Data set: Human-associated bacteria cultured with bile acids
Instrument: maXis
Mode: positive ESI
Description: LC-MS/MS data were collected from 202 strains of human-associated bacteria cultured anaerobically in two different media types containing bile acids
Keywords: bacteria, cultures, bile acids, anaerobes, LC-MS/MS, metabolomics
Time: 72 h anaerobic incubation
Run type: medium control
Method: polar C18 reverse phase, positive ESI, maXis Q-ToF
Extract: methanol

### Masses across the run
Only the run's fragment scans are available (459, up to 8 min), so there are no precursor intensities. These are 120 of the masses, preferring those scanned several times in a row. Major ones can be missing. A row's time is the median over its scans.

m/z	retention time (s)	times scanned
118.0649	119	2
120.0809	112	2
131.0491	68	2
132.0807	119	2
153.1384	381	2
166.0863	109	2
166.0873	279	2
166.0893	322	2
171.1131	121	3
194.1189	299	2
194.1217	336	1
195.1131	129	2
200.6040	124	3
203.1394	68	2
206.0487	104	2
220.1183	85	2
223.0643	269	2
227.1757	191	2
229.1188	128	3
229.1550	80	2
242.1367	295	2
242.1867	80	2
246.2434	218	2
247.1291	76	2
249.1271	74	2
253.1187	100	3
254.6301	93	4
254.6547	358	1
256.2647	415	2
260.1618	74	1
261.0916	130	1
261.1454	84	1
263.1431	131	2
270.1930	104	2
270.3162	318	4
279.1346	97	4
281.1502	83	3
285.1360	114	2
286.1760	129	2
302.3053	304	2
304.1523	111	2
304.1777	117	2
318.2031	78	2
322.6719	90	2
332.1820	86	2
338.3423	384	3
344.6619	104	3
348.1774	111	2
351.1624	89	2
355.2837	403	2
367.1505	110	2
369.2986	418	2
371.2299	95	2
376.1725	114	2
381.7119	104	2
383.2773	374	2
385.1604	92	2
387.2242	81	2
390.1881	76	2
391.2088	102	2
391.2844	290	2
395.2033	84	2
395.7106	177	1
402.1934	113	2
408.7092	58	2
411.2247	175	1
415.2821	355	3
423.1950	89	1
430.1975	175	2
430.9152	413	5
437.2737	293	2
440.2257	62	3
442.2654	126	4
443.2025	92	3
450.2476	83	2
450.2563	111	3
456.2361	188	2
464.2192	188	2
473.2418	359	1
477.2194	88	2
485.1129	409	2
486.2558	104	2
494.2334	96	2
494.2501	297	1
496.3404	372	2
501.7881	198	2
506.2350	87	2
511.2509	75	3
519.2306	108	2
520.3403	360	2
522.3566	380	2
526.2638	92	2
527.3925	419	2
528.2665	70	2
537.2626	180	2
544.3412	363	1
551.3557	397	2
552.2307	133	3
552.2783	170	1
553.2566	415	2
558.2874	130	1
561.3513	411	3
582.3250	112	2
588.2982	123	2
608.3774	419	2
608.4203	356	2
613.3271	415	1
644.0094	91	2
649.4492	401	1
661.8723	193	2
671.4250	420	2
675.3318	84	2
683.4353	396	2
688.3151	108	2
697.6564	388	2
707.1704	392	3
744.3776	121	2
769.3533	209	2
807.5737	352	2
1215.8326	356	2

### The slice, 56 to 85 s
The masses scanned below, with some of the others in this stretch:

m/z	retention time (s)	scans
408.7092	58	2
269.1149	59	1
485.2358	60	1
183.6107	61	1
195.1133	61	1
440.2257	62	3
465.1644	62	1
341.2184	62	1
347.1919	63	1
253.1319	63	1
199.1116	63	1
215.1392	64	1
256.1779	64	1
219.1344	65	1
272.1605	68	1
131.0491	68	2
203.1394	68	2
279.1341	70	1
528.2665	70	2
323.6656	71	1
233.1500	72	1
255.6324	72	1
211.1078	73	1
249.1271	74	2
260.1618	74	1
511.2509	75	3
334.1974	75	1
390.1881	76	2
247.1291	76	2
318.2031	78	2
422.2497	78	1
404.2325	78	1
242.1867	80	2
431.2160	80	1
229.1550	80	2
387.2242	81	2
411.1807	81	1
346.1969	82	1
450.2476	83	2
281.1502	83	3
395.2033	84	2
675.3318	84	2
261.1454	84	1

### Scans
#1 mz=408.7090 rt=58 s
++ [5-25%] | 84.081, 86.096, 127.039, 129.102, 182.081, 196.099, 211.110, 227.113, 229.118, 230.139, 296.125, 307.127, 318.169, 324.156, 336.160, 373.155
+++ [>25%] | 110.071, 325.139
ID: Low-mass fragments fit 110.071 C5H8N3+, 86.096 C5H12N+, 84.081 C5H10N+. Often a marker: 110.071 (histidine immonium), 86.096 (leucine or isoleucine immonium); isomers are possible.

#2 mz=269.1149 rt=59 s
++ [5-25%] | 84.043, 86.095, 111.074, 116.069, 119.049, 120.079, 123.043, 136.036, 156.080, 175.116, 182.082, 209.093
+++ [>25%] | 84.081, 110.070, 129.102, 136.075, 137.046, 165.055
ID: Tentatively Ser-Tyr, NC(CO)C(=O)NC(Cc1ccc(O)cc1)C(=O)O or a related isomer (C12H16N2O5, [M+H]+). Estimated probability 0.54. Class: Carboxylic acids and derivatives.
Assigned peaks: 209.093 C10H13N2O3+ loss of C2H4O2; 182.082 C9H12NO3+ loss of C3H5NO2; 165.055 C9H9O3+; 156.080 C11H10N+; 137.046 C7H7NO2+•; 136.075 C8H10NO+; 129.102 C6H13N2O+; 123.043 C7H7O2+; 119.049 C8H7O+; 84.081 C5H10N+

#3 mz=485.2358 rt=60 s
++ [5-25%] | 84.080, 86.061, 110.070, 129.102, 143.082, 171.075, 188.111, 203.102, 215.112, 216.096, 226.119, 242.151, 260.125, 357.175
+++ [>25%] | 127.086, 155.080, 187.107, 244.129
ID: Best ion formula, uncertain: C20H33N6O8+. A better scan would help confirm this. Estimated probability 0.62.
Assigned peaks: 357.175 C15H25N4O6+; 260.125 C10H18N3O5+; 244.129 C10H18N3O4+; 242.151 C11H20N3O3+; 226.119 C10H16N3O3+; 216.096 C6H12N6O3+•; 203.102 C8H15N2O4+; 187.107 C8H15N2O3+; 171.075 C5H9N5O2+•; 155.080 C5H9N5O+•; 143.082 C6H11N2O2+; 129.102 C6H13N2O+; 127.086 C6H11N2O+; 86.061 C4H8NO+; 84.080 C5H10N+

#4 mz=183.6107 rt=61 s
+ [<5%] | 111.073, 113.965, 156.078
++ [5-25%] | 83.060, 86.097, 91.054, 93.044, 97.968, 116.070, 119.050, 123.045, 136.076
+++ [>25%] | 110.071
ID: Unknown.

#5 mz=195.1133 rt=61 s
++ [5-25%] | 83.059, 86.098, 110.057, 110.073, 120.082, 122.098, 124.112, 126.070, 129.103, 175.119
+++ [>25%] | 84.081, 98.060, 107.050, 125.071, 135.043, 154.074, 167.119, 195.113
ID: Best ion formula, uncertain: C10H15N2O2+. Estimated probability 0.86. Class: Carboxylic acids and derivatives.
Assigned peaks: 195.113 C10H15N2O2+ (precursor); 167.119 C9H15N2O+ loss of CO; 154.074 C7H10N2O2+•; 129.103 C6H13N2O+ loss of C4H2O; 125.071 C6H9N2O+ loss of C4H6O; 124.112 C8H14N+ loss of C2HNO2; 107.050 C7H7O+ loss of C3H8N2O; 98.060 C5H8NO+ loss of C5H7NO; 84.081 C5H10N+

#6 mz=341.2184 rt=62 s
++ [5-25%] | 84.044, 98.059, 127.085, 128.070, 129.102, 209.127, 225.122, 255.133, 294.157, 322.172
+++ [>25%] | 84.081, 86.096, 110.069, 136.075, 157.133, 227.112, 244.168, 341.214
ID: Likely formula C16H28N4O4 ([M+H]+, ion C16H29N4O4+). A better scan would help confirm this. Estimated probability 0.75.
Assigned peaks: 294.157 C15H22N2O4+•; 255.133 C12H19N2O4+ loss of C4H10N2; 225.122 C11H17N2O3+; 157.133 C8H17N2O+; 136.075 C8H10NO+; 129.102 C6H13N2O+; 128.070 C6H10NO2+; 86.096 C5H12N+; 84.081 C5H10N+; 84.044 C4H6NO+
Possible structures for C16H28N4O4 [M+H]+ (probability): prolylprolyllysine, NCCCCC(NC(=O)C1CCCN1C(=O)C1CCCN1)C(=O)O (12%); not listed (88%)

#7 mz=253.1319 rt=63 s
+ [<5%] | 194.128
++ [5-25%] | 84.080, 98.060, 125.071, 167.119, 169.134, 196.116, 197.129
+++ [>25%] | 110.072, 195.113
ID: Low-mass fragments fit 167.119 C9H15N2O+, 84.080 C5H10N+.

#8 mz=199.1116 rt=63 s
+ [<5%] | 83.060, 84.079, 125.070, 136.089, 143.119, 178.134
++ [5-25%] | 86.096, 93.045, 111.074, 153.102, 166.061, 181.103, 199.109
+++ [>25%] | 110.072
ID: Unassigned.

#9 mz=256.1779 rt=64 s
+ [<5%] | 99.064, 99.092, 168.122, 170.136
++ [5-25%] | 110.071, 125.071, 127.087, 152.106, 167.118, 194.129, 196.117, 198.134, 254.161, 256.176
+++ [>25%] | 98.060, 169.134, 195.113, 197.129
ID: Best ion formula, uncertain: C11H22N5O2+. Estimated probability 0.67. Class: Carboxylic acids and derivatives.
Assigned peaks: 256.176 C11H22N5O2+ (precursor); 197.129 C10H17N2O2+ loss of CH5N3; 195.113 C10H15N2O2+ loss of CH7N3; 194.129 C10H16N3O+ loss of CH6N2O; 169.134 C9H17N2O+ loss of C2H5N3O; 167.118 C9H15N2O+ loss of C2H7N3O; 152.106 C9H14NO+; 127.087 C6H11N2O+; 125.071 C6H9N2O+; 110.071 C5H8N3+; 99.092 C5H11N2+; 98.060 C5H8NO+
Possible structures for C11H21N5O2 [M+H]+ (probability): CC(C)C1NC(=O)C(CCCNC(=N)N)NC1=O (in silico) (16%); not listed (84%)

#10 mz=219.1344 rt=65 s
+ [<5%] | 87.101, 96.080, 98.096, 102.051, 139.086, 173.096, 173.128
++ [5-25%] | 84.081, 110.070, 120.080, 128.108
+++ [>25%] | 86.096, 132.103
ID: Likely formula C9H18N2O4 ([M+H]+, ion C9H19N2O4+). Estimated probability 0.83. Class: Carboxylic acids and derivatives.
Assigned peaks: 173.128 C8H17N2O2+ loss of CH2O2; 139.086 C7H11N2O+; 128.108 C7H14NO+ loss of C2H5NO3; 120.080 C8H10N+; 96.080 C6H10N+; 86.096 C5H12N+; 84.081 C5H10N+

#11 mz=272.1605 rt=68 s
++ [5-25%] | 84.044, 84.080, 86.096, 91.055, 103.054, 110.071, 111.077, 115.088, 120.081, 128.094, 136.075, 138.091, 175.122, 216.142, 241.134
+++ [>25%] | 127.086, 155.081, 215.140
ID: Tentatively Gly-Pro-Val, CC(C)C(NC(=O)C1CCCN1C(=O)CN)C(=O)O or a related isomer (C12H21N3O4, [M+H]+). Estimated probability 0.63.
Assigned peaks: 215.140 C10H19N2O3+ loss of C2H3NO; 155.081 C7H11N2O2+; 138.091 C8H12NO+; 136.075 C8H10NO+; 127.086 C6H11N2O+; 120.081 C8H10N+; 110.071 C5H8N3+; 103.054 C8H7+; 91.055 C7H7+; 86.096 C5H12N+; 84.080 C5H10N+; 84.044 C4H6NO+

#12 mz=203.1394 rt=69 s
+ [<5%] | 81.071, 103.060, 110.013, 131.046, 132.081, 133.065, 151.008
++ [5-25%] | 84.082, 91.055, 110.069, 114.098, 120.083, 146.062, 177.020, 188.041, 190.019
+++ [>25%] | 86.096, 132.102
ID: Likely formula C9H18N2O3 ([M+H]+, ion C9H19N2O3+). Estimated probability 0.86. Class: Carboxylic acids and derivatives.
Assigned peaks: 132.102 C6H14NO2+ loss of C3H5NO; 132.081 C9H10N+; 131.046 C4H7N2O3+ loss of C5H12; 91.055 C7H7+; 86.096 C5H12N+; 84.082 C5H10N+
Possible structures for C9H18N2O3 [M+H]+ (probability): Ala-Ile, CCC(C)C(NC(=O)C(C)N)C(=O)O (9%); Ala-Leu, CC(C)CC(NC(=O)C(C)N)C(=O)O (4%); Leu-ala, CC(C)CC(N)C(=O)NC(C)C(=O)O (3%); not listed (84%)

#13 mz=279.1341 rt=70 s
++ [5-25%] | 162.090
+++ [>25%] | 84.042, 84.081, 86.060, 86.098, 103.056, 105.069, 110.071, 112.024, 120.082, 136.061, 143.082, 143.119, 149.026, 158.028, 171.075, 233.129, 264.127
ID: Best ion formula, uncertain: C14H19N2O4+. A better scan would help confirm this.

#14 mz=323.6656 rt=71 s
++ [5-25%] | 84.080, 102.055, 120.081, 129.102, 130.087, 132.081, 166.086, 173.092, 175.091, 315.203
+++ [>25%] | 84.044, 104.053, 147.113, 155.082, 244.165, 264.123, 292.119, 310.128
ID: Low-mass fragments fit 120.081 C8H10N+, 102.055 C4H8NO2+, 84.080 C5H10N+, 84.044 C4H6NO+. Often a marker: 120.081 (phenylalanine immonium), 84.080 (lysine or pipecolate immonium), 84.044 (glutamate or glutamine fragment); isomers are possible.

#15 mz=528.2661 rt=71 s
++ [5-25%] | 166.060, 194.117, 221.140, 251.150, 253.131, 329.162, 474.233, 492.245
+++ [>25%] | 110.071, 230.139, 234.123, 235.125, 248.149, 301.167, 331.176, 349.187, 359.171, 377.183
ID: Likely formula C23H37N5O9 ([M+H]+, ion C23H38N5O9+). Estimated probability 0.81.
Assigned peaks: 492.245 C23H34N5O7+ loss of 2 H2O; 474.233 C23H32N5O6+ loss of 3 H2O; 359.171 C17H27O8+; 329.162 C19H23NO4+•; 301.167 C16H21N4O2+; 248.149 C11H22NO5+; 234.123 C12H16N3O2+; 221.140 C11H17N4O+; 194.117 C11H16NO2+; 166.060 C7H8N3O2+; 110.071 C5H8N3+
Possible structures for C23H37N5O9 [M+H]+ (probability): CC(C)CC(NCC(=O)C(O)C(O)C(O)CO)C(=O)NC(Cc1cnc[nH]1)C(=O)N1CCCC1C(=O)O (in silico) (17%); CCC(C)C(NCC(=O)C(O)C(O)C(O)CO)C(=O)NC(Cc1cnc[nH]1)C(=O)N1CCCC1C(=O)O (in silico) (3%); not listed (80%)

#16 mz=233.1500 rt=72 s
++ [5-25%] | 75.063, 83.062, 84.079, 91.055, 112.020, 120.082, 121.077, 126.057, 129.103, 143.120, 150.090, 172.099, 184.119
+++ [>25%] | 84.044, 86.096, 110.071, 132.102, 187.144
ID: Likely formula C10H20N2O4 ([M+H]+, ion C10H21N2O4+). Estimated probability 0.81. Class: Carboxylic acids and derivatives.
Assigned peaks: 187.144 C9H19N2O2+ loss of CH2O2; 150.090 C9H12NO+; 132.102 C6H14NO2+; 129.103 C6H13N2O+; 91.055 C7H7+; 86.096 C5H12N+; 84.044 C4H6NO+
Possible structures for C10H20N2O4 [M+H]+ (probability): 2-[(3-amino-2-hydroxybutanoyl)amino]-4-methylpentanoic acid, CC(C)CC(NC(=O)C(O)C(C)N)C(=O)O (15%); not listed (85%)

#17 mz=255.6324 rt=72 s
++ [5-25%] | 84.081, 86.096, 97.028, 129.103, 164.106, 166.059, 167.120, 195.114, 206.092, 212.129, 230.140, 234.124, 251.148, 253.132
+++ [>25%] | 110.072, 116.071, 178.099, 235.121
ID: Unknown.

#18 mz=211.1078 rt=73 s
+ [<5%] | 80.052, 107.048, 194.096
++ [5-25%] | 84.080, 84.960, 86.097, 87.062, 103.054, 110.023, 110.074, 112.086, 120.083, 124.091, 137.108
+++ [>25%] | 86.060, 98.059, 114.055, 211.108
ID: Tentatively Cyclic-Pro-hyp, O=C1C2CC(O)CN2C(=O)C2CCCN12 or a related isomer (C10H14N2O3, [M+H]+). Estimated probability 0.60. Class: Carboxylic acids and derivatives.
Assigned peaks: 211.108 C10H15N2O3+ (precursor); 114.055 C5H8NO2+ loss of C5H7NO; 110.023 C5H4NO2+; 103.054 C8H7+; 98.059 C5H8NO+; 86.097 C5H12N+; 86.060 C4H8NO+; 84.080 C5H10N+

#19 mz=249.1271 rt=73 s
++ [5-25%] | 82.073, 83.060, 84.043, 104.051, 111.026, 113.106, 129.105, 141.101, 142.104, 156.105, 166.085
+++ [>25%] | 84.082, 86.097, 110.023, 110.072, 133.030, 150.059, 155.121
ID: Best ion formula, uncertain: C10H21N2O3S+. A better scan would help confirm this.

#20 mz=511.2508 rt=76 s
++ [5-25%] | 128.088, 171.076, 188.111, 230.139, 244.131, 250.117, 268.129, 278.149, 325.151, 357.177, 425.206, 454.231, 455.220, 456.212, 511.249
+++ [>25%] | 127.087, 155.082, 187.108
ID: Tentatively CC(NC(=O)C1CCCN1C(=O)CNC(=O)C1CC(O)CN1C(=O)C1CCCN1C(=O)CN)C(=O)O or a related isomer (C22H34N6O8, [M+H]+). Estimated probability 0.69. Class: Polypeptides.
Assigned peaks: 511.249 C22H35N6O8+ (precursor); 454.231 C20H32N5O7+ loss of C2H3NO; 357.177 C15H25N4O6+; 325.151 C14H21N4O5+; 278.149 C14H20N3O3+; 268.129 C12H18N3O4+; 187.108 C8H15N2O3+; 171.076 C7H11N2O3+; 155.082 C7H11N2O2+; 127.087 C6H11N2O+

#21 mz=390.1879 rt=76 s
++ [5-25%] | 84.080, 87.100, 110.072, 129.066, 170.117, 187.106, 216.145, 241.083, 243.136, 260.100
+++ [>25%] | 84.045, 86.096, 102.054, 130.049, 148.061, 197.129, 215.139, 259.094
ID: Tentatively Glu-Leu-Glu, CC(C)CC(NC(=O)C(N)CCC(=O)O)C(=O)NC(CCC(=O)O)C(=O)O or a related isomer (C16H27N3O8, [M+H]+). Estimated probability 0.60. Class: Polypeptides.
Assigned peaks: 259.094 C10H15N2O6+; 243.136 C14H17N3O+•; 241.083 C10H13N2O5+; 215.139 C10H19N2O3+; 197.129 C10H17N2O2+; 170.117 C9H16NO2+; 148.061 C5H10NO4+; 130.049 C5H8NO3+; 129.066 C5H9N2O2+; 110.072 C5H8N3+; 102.054 C4H8NO2+; 86.096 C5H12N+; 84.080 C5H10N+; 84.045 C4H6NO+

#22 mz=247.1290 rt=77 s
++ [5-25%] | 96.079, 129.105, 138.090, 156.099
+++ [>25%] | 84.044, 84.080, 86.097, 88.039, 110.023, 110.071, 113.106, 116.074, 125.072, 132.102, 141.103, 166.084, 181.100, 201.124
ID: Likely aspartylleucine, CC(C)CC(NC(=O)C(N)CC(=O)O)C(=O)O or a close isomer (C10H18N2O5, [M+H]+). Estimated probability 0.79. Class: Carboxylic acids and derivatives.
Assigned peaks: 201.124 C9H17N2O3+ loss of CH2O2; 141.103 C7H13N2O+; 138.090 C8H12NO+; 132.102 C6H14NO2+; 125.072 C6H9N2O+; 113.106 C6H13N2+; 110.023 C5H4NO2+; 88.039 C3H6NO2+; 86.097 C5H12N+; 84.044 C4H6NO+
Possible structures for C10H18N2O5 [M+H]+ (probability): aspartylleucine, CC(C)CC(NC(=O)C(N)CC(=O)O)C(=O)O (37%); Asp-Ile, CCC(C)C(NC(=O)C(N)CC(=O)O)C(=O)O (4%); not listed (59%)

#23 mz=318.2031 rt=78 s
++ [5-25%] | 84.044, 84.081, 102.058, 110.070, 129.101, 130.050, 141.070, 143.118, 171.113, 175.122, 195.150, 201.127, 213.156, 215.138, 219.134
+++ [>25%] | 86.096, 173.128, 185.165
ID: Likely formula C14H27N3O5 ([M+H]+, ion C14H28N3O5+). Estimated probability 0.85.
Assigned peaks: 219.134 C9H19N2O4+ loss of C5H9NO; 195.150 C11H19N2O+; 185.165 C10H21N2O+; 173.128 C8H17N2O2+; 171.113 C8H15N2O2+; 143.118 C7H15N2O+; 141.070 C11H9+; 130.050 C5H8NO3+; 86.096 C5H12N+; 84.081 C5H10N+; 84.044 C4H6NO+
Possible structures for C14H27N3O5 [M+H]+ (probability): Val-Leu-Ser, CC(C)CC(NC(=O)C(N)C(C)C)C(=O)NC(CO)C(=O)O (7%); Leu-Ser-Val, CC(C)CC(N)C(=O)NC(CO)C(=O)NC(C(=O)O)C(C)C (4%); Ser-Leu-Val, CC(C)CC(NC(=O)C(N)CO)C(=O)NC(C(=O)O)C(C)C (4%); Val-Ile-Ser, CCC(C)C(NC(=O)C(N)C(C)C)C(=O)NC(CO)C(=O)O (3%); not listed (82%)

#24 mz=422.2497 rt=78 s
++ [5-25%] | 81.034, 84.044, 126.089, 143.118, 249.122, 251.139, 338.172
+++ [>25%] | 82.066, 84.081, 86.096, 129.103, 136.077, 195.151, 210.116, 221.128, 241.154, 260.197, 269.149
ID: Likely formula C18H35N3O8 ([M+H]+, ion C18H36N3O8+). A better scan would help confirm this. Estimated probability 0.74.
Assigned peaks: 338.172 C16H24N3O5+; 260.197 C12H26N3O3+; 241.154 C12H21N2O3+; 221.128 C12H17N2O2+; 210.116 C14H14N2+•; 143.118 C7H15N2O+; 129.103 C6H13N2O+; 86.096 C5H12N+; 84.081 C5H10N+; 84.044 C4H6NO+; 82.066 C5H8N+; 81.034 C5H5O+

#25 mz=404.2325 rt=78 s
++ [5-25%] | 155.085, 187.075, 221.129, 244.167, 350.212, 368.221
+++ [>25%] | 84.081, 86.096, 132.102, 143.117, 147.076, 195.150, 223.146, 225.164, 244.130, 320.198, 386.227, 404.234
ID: Low-mass fragments fit 155.085 C12H11+, 147.076 C5H11N2O3+, 86.096 C5H12N+, 84.081 C5H10N+. Often a marker: 86.096 (leucine or isoleucine immonium), 84.081 (lysine or pipecolate immonium); isomers are possible.

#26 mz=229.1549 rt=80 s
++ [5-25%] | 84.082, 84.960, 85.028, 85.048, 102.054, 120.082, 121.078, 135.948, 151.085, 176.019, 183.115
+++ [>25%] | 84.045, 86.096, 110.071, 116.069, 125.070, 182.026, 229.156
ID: Best ion formula, uncertain: C11H21N2O3+. A better scan would help confirm this.

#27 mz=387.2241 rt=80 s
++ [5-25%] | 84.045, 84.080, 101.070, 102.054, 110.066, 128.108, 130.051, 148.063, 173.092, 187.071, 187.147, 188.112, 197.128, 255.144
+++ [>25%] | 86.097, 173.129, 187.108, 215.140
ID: Best ion formula, uncertain: C17H31N4O6+. Estimated probability 0.67.
Assigned peaks: 255.144 C11H19N4O3+; 197.128 C10H17N2O2+; 187.108 C8H15N2O3+; 187.071 C7H11N2O4+; 173.129 C8H17N2O2+; 173.092 C7H13N2O3+; 128.108 C7H14NO+; 102.054 C4H8NO2+; 86.097 C5H12N+; 84.080 C5H10N+; 84.045 C4H6NO+

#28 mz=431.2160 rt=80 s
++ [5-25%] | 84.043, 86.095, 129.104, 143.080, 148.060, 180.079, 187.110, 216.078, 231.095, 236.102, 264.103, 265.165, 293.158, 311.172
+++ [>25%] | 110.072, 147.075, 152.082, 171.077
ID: Low-mass fragments fit 86.095 C5H12N+. Often a marker: 86.095 (leucine or isoleucine immonium); isomers are possible.

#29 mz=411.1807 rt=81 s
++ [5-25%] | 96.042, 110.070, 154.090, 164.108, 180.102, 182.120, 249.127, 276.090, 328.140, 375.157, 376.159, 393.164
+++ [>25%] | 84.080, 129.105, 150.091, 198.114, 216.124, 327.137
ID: Likely formula C16H30N2O8S ([M+H]+, ion C16H31N2O8S+). Estimated probability 0.84.
Assigned peaks: 375.157 C16H27N2O6S+ loss of 2 H2O; 328.140 C15H22NO7+; 327.137 C15H23N2O4S+; 276.090 C11H18NO5S+; 249.127 C10H21N2O3S+; 216.124 C13H16N2O+•; 180.102 C10H14NO2+; 164.108 C10H14NO+; 150.091 C9H12NO+; 84.080 C5H10N+
Possible structures for C16H30N2O8S [M+H]+ (probability): CSCCC(NC(=O)C(NCC(=O)C(O)C(O)C(O)CO)C(C)C)C(=O)O (in silico) (9%); CSCCC(NC(=O)C(NCC1(O)OCC(O)C(O)C1O)C(C)C)C(=O)O (in silico) (4%); not listed (87%)

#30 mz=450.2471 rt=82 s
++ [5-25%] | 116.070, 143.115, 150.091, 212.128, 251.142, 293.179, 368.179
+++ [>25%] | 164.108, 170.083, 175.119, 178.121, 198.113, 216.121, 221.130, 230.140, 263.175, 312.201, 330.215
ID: Best ion formula, uncertain: C20H32N7O5+. This spectrum alone may not be enough to confirm it. Estimated probability 0.55.
Assigned peaks: 368.179 C15H24N6O5+•; 312.201 C14H26N5O3+; 263.175 C15H23N2O2+; 212.128 C11H18NO3+; 198.113 C10H16NO3+; 178.121 C9H14N4+•; 175.119 C6H15N4O2+; 164.108 C10H14NO+; 150.091 C9H12NO+; 116.070 C5H10NO2+
Possible structures for C20H31N7O5 [M+H]+ (probability): Arg-Gln-Phe, NC(=O)CCC(NC(=O)C(N)CCCN=C(N)N)C(=O)NC(Cc1ccccc1)C(=O)O (33%); not listed (67%)

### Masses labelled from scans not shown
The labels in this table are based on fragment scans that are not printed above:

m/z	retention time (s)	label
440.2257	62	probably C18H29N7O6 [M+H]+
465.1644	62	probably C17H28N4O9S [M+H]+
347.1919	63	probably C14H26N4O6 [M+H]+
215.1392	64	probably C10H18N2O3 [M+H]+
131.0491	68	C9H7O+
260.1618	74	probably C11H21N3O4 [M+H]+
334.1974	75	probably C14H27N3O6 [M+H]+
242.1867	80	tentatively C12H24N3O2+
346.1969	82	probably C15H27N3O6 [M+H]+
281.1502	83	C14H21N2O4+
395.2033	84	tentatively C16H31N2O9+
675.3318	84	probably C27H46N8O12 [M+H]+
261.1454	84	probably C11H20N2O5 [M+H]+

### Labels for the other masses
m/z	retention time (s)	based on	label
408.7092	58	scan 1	not assigned
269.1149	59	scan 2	tentatively Ser-Tyr or an isomer, C12H16N2O5 [M+H]+
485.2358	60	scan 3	tentatively C20H33N6O8+
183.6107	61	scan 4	not assigned
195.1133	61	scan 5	tentatively C10H15N2O2+
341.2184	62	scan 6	probably C16H28N4O4 [M+H]+
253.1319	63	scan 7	not assigned
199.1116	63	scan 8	not assigned
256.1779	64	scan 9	tentatively C11H22N5O2+
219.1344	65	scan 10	probably C9H18N2O4 [M+H]+
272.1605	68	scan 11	tentatively Gly-Pro-Val or an isomer, C12H21N3O4 [M+H]+
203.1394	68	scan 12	probably C9H18N2O3 [M+H]+
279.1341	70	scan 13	tentatively C14H19N2O4+
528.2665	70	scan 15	probably C23H37N5O9 [M+H]+
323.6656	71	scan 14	not assigned
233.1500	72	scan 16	probably C10H20N2O4 [M+H]+
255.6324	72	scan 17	not assigned
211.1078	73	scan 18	tentatively Cyclic-Pro-hyp or an isomer, C10H14N2O3 [M+H]+
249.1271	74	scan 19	tentatively C10H21N2O3S+
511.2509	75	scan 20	tentatively CC(NC(=O)C1CCCN1C(=O)CNC(=O)C1CC(O)CN1C(=O)C1CCCN1C(=O)CN)C(=O)O or an isomer, C22H34N6O8 [M+H]+
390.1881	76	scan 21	tentatively Glu-Leu-Glu or an isomer, C16H27N3O8 [M+H]+
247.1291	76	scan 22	likely aspartylleucine or an isomer, C10H18N2O5 [M+H]+
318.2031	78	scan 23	probably C14H27N3O5 [M+H]+
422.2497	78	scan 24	probably C18H35N3O8 [M+H]+
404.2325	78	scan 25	not assigned
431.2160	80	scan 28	not assigned
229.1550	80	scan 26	tentatively C11H21N2O3+
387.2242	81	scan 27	tentatively C17H31N4O6+
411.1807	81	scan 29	probably C16H30N2O8S [M+H]+
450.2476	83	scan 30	tentatively C20H32N7O5+